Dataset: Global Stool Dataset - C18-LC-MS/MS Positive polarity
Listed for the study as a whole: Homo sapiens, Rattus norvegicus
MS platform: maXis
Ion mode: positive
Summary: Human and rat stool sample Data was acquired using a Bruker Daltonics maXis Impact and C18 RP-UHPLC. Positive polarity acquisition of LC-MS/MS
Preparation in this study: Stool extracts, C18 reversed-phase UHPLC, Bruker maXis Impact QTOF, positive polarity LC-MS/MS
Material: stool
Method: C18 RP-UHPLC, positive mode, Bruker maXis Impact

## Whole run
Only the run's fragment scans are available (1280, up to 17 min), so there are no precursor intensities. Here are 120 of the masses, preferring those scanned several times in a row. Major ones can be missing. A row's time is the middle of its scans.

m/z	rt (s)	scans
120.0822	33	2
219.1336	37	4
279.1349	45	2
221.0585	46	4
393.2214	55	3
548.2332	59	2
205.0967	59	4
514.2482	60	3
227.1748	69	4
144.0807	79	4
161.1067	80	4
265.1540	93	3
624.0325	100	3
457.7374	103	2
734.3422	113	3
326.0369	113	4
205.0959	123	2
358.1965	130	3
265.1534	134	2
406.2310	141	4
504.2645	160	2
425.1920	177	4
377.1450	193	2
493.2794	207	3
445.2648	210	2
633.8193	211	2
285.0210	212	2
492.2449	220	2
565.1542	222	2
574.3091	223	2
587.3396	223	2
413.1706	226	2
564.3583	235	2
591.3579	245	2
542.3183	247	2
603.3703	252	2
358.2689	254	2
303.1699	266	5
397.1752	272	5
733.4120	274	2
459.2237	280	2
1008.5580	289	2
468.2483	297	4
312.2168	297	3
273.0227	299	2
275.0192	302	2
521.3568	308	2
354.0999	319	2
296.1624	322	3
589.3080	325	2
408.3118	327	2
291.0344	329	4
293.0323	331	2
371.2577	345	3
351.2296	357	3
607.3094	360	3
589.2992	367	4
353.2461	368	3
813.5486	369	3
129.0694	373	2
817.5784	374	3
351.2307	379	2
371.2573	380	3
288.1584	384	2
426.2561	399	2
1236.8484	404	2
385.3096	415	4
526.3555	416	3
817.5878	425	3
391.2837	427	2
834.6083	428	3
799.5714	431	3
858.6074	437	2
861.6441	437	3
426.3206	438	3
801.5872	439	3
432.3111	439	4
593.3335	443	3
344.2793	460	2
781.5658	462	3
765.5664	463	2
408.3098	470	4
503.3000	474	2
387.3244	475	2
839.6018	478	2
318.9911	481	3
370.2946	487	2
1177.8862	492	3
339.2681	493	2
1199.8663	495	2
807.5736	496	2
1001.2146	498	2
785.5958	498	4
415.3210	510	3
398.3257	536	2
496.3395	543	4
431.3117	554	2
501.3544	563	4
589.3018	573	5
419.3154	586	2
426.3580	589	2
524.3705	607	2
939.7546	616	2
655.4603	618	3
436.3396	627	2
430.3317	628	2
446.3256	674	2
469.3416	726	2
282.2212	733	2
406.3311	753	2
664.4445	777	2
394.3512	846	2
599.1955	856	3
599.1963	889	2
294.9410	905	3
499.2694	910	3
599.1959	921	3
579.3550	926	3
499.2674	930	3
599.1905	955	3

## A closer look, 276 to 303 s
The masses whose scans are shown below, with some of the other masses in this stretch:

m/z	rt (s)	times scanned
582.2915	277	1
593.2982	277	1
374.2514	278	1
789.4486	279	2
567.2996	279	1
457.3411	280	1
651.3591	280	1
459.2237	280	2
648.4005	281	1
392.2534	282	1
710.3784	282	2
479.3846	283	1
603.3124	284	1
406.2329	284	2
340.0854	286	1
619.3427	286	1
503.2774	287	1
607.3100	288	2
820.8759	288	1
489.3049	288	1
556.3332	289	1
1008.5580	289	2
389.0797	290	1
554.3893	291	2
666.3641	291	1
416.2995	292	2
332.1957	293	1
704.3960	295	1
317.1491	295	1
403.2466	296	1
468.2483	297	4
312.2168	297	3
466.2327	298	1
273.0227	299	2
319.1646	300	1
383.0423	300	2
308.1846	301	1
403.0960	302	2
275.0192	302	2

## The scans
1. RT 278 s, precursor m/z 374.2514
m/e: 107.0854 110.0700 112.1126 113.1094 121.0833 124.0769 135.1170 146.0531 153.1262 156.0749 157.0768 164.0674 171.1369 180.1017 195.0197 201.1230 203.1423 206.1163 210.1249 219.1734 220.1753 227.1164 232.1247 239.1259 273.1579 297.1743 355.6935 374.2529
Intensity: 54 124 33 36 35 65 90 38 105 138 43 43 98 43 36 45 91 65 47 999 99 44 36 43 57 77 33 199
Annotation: Fragments with one fitting formula: 135.1170 C10H15+, 107.0854 C8H11+.

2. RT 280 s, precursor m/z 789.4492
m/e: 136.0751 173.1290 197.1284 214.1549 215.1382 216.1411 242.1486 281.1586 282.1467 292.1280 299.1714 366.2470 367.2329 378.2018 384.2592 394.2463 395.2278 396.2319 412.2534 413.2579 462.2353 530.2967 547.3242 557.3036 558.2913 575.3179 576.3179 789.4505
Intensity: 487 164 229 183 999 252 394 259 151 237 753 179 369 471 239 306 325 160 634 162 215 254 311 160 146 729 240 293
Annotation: Ion C38H61N8O10+, likely [M+H]+ of C38H60N8O10; structure open. Confidence 0.80. Likely class: Polypeptides.
Peak assignments:
  136.0751: C8H10NO+
  173.1290: C8H17N2O2+
  197.1284: C10H17N2O2+
  214.1549: C10H20N3O2+
  215.1382: C10H19N2O3+
  242.1486: C11H20N3O3+
  558.2913: C28H40N5O7+
  789.4505: C38H61N8O10+ precursor

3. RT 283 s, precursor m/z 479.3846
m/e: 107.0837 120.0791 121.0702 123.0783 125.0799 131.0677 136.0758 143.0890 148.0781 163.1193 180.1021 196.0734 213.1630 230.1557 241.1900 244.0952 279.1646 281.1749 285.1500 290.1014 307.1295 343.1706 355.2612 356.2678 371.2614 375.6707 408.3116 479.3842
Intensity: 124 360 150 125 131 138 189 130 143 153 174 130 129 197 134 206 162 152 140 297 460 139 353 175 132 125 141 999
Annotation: Fragments with one fitting formula: 136.0758 C8H10NO+.

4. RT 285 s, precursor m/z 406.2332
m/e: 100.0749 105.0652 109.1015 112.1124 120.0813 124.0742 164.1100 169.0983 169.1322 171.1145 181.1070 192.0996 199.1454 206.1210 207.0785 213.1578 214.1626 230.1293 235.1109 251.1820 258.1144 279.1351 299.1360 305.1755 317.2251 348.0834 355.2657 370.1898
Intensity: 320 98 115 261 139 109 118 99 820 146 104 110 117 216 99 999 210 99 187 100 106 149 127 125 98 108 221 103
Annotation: Ion C21H32N3O5+, likely [M+H]+ of C21H31N3O5; structure open. Confidence 0.71.
Peak assignments:
  100.0749: C5H10NO+
  105.0652: C3H9N2O2+
  109.1015: C8H13+
  112.1124: C7H14N+
  120.0813: C8H10N+
  169.1322: C9H17N2O+
  181.1070: C7H17O5+
  213.1578: C11H21N2O2+
  258.1144: C18H14N2+•
  279.1351: C14H19N2O4+
  305.1755: C18H25O4+
  370.1898: C21H26N2O4+•

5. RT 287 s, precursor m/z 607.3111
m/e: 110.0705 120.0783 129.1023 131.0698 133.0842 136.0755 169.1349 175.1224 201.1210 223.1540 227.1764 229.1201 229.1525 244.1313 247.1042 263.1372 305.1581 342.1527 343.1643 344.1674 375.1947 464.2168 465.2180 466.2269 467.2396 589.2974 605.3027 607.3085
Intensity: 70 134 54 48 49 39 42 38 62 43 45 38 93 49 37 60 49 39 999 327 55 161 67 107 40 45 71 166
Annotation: Best ion formula, uncertain: C33H43N4O7+. Confidence 0.52.
Peak assignments:
  110.0705: C5H8N3+
  129.1023: C6H13N2O+
  131.0698: C6H11O3+
  229.1525: C11H21N2O3+
  263.1372: C14H19N2O3+
  343.1643: C19H23N2O4+
  375.1947: C25H27O3+
  464.2168: C26H30N3O5+
  466.2269: C30H30N2O3+•
  467.2396: C28H35O6+
  589.2974: C33H41N4O6+ (loss of H2O)

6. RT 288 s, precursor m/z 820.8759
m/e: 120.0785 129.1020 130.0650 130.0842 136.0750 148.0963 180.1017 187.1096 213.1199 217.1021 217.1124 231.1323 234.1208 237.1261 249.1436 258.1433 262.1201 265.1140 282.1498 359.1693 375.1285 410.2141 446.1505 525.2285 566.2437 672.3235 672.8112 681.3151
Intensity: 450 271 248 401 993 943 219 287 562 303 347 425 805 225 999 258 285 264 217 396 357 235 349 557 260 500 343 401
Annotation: Fragments with one fitting formula: 148.0963 C6H14NO3+, 130.0650 C9H8N+.

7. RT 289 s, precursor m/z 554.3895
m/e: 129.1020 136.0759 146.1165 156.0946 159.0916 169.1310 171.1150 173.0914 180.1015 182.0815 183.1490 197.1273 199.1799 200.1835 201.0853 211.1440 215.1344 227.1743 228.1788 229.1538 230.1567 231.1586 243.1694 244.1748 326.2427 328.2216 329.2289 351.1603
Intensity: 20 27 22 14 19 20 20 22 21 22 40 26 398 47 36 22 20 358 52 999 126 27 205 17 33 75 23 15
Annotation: Ion C28H52N5O6+, likely [M+H]+ of C28H51N5O6; structure open. Confidence 0.94.
Peak assignments:
  199.1799: C11H23N2O+
  227.1743: C12H23N2O2+
  229.1538: C11H21N2O3+
  243.1694: C12H23N2O3+
  328.2216: C16H30N3O4+

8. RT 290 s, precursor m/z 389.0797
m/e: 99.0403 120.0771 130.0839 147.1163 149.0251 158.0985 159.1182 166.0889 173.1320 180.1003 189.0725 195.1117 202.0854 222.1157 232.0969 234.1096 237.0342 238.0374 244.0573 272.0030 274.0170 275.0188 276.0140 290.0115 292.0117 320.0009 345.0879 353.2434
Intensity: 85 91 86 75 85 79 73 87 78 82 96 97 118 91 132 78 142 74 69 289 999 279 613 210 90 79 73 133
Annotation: Fragments with one fitting formula: 173.1320 C13H17+, 147.1163 C11H15+.

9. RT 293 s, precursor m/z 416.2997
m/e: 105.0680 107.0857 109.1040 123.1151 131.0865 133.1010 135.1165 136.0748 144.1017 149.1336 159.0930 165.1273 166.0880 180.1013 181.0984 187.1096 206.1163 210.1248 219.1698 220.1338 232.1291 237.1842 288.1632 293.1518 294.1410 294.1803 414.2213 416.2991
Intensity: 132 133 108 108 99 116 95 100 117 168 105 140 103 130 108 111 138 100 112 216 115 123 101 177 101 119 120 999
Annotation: Best ion formula, uncertain: C22H42NO6+. The call may need more than this one scan.

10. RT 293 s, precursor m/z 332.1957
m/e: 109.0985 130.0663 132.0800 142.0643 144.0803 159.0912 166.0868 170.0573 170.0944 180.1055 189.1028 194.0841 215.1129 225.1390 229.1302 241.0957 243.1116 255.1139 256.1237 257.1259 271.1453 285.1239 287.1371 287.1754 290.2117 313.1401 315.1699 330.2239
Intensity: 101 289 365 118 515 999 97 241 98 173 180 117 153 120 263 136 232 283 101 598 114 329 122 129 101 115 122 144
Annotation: Ion C18H26N3O3+, likely [M+H]+ of C18H25N3O3; structure open.

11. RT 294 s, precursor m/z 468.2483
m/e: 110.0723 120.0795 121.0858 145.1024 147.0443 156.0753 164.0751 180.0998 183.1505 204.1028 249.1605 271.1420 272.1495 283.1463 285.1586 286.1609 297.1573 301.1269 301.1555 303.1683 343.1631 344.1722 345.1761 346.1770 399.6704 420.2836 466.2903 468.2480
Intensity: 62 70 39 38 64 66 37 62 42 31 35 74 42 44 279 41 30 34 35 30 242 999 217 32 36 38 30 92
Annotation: Best ion formula, uncertain: C26H34N3O5+. This scan alone may not settle the call. Confidence 0.67.
Peak assignments:
  120.0795: C8H10N+
  147.0443: C9H7O2+
  156.0753: C6H10N3O2+
  271.1420: C16H19N2O2+
  272.1495: C13H22NO5+
  285.1586: C17H21N2O2+
  343.1631: C19H23N2O4+
  344.1722: C19H24N2O4+•
  468.2480: C26H34N3O5+ precursor

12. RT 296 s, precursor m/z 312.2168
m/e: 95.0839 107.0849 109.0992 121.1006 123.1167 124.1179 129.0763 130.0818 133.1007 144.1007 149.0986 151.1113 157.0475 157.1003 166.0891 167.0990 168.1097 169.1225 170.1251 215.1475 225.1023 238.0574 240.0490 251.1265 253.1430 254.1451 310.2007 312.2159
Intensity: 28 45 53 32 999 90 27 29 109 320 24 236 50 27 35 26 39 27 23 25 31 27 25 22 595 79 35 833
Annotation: Composition C17H30NO4+; not identified further. Confidence 0.93.
Structure candidates for C17H29NO4 [M+H]+, most likely first:
  CC(C)=CCCC(C)=CC(=O)OC(CC(=O)[O-])C[N+](C)(C)C (0.23)
  not listed (0.77)
Peak assignments:
  107.0849: C8H11+
  123.1167: C9H15+
  133.1007: C10H13+
  144.1007: C7H14NO2+
  151.1113: C10H15O+
  253.1430: C14H21O4+ (loss of C3H9N)
  312.2159: C17H30NO4+ precursor

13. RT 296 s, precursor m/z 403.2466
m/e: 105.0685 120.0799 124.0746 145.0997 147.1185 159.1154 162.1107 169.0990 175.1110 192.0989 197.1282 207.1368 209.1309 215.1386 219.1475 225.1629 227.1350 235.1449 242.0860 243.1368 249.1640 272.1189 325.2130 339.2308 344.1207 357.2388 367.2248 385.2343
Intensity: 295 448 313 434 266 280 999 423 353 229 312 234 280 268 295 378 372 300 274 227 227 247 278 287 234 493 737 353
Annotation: Mass differences fit H2O to 385.2343, 2 H2O to 367.2248, CH2O2 to 357.2388, CH2O2 + H2O to 339.2308. Fragments with one fitting formula: 120.0799 C8H10N+.

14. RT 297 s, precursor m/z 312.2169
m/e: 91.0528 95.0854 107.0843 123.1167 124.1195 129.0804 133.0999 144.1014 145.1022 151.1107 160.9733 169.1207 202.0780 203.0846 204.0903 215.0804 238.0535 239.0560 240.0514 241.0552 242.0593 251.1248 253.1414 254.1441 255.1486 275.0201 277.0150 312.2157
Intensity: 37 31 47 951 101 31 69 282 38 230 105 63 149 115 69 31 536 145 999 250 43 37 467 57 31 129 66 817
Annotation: Ion C17H30NO4+, likely [M+H]+ of C17H29NO4; structure open.

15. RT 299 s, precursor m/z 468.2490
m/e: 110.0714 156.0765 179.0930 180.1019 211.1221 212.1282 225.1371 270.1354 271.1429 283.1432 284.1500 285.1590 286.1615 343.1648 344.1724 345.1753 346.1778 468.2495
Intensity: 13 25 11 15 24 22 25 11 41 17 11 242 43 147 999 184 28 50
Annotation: Best ion formula, uncertain: C26H34N3O5+. This scan alone may not settle the call. Confidence 0.75.
Peak assignments:
  271.1429: C16H19N2O2+
  285.1590: C17H21N2O2+
  343.1648: C19H23N2O4+
  344.1724: C19H24N2O4+•
  468.2495: C26H34N3O5+ precursor

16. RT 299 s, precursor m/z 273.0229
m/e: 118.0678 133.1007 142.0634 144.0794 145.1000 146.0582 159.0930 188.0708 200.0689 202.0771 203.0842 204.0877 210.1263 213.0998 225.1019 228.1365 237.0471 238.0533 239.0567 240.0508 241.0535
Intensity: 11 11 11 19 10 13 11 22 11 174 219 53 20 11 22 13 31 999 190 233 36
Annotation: Candidate ion formulas, none certain: C16H11Cl2+, score 0.36.

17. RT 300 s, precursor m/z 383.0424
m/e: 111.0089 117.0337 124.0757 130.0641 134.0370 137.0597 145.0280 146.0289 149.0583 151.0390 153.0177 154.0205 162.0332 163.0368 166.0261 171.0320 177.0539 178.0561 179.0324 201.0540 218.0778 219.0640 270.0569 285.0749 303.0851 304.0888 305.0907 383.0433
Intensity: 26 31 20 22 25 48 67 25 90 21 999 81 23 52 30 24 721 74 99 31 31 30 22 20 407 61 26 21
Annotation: Ion C16H15O9S+, likely [M+H]+ of C16H14O9S; structure open. Confidence 0.98.
Structure candidates for C16H14O9S [M+H]+, most likely first:
  Hesperetin 7-sulfate, COc1ccc(C2CC(=O)c3c(O)cc(OS(=O)(=O)O)cc3O2)cc1O (0.09)
  COc1cc(C2CC(=O)c3c(O)cc(OS(=O)(=O)O)cc3O2)ccc1O (0.04)
  not listed (0.87)
Peak assignments:
  137.0597: C8H9O2+
  145.0280: C9H5O2+
  149.0583: C9H9O2+
  153.0177: C7H5O4+
  177.0539: C10H9O3+
  179.0324: C9H7O4+
  303.0851: C16H15O6+ (loss of SO3)
  383.0433: C16H15O9S+ precursor

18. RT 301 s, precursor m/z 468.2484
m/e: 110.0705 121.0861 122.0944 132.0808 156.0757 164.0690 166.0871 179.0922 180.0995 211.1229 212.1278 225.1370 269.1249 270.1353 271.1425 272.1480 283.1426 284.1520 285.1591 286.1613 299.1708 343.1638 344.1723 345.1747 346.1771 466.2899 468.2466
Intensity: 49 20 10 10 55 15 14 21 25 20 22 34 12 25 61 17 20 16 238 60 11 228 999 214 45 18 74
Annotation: Best ion formula, uncertain: C26H34N3O5+. This scan alone may not settle the call. Confidence 0.76.
Peak assignments:
  110.0705: C5H8N3+
  156.0757: C6H10N3O2+
  271.1425: C16H19N2O2+
  285.1591: C17H21N2O2+
  343.1638: C19H23N2O4+
  344.1723: C19H24N2O4+•
  468.2466: C26H34N3O5+ precursor

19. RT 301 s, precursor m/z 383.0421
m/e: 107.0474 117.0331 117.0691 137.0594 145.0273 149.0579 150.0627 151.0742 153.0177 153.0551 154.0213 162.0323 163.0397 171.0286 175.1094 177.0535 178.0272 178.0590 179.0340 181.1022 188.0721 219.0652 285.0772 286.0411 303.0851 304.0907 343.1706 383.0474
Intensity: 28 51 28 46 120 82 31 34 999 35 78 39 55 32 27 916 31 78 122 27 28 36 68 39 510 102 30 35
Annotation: Ion C16H15O9S+, likely [M+H]+ of C16H14O9S; structure open. Confidence 0.98.
Structure candidates for C16H14O9S [M+H]+, most likely first:
  Hesperetin 7-sulfate, COc1ccc(C2CC(=O)c3c(O)cc(OS(=O)(=O)O)cc3O2)cc1O (0.09)
  COc1cc(C2CC(=O)c3c(O)cc(OS(=O)(=O)O)cc3O2)ccc1O (0.04)
  not listed (0.87)
Peak assignments:
  117.0331: C8H5O+
  137.0594: C8H9O2+
  145.0273: C9H5O2+
  153.0177: C7H5O4+
  177.0535: C10H9O3+
  179.0340: C9H7O4+
  303.0851: C16H15O6+ (loss of SO3)

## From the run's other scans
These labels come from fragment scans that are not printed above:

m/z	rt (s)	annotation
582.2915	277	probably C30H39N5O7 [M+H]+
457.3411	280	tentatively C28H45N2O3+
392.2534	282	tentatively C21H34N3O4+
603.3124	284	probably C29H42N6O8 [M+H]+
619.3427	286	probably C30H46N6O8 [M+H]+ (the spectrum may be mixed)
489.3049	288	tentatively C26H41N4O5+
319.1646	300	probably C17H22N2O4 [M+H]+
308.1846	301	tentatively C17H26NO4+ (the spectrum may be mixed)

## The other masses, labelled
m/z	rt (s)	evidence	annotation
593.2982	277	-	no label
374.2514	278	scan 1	no label
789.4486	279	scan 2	probably C38H60N8O10 [M+H]+
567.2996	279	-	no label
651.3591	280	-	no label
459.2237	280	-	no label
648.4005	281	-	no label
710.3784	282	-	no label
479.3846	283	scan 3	no label
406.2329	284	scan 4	probably C21H31N3O5 [M+H]+
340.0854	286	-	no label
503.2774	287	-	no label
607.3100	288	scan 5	tentatively C33H43N4O7+
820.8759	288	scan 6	no label
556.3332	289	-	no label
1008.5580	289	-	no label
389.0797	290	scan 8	no label
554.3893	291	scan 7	probably C28H51N5O6 [M+H]+
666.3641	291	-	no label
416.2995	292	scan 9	tentatively C22H42NO6+
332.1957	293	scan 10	probably C18H25N3O3 [M+H]+
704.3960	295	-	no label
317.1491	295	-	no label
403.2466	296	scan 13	no label
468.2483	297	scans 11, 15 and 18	tentatively C26H34N3O5+
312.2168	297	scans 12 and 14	probably C17H29NO4 [M+H]+
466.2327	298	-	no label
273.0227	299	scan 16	no label
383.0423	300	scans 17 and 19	probably C16H14O9S [M+H]+
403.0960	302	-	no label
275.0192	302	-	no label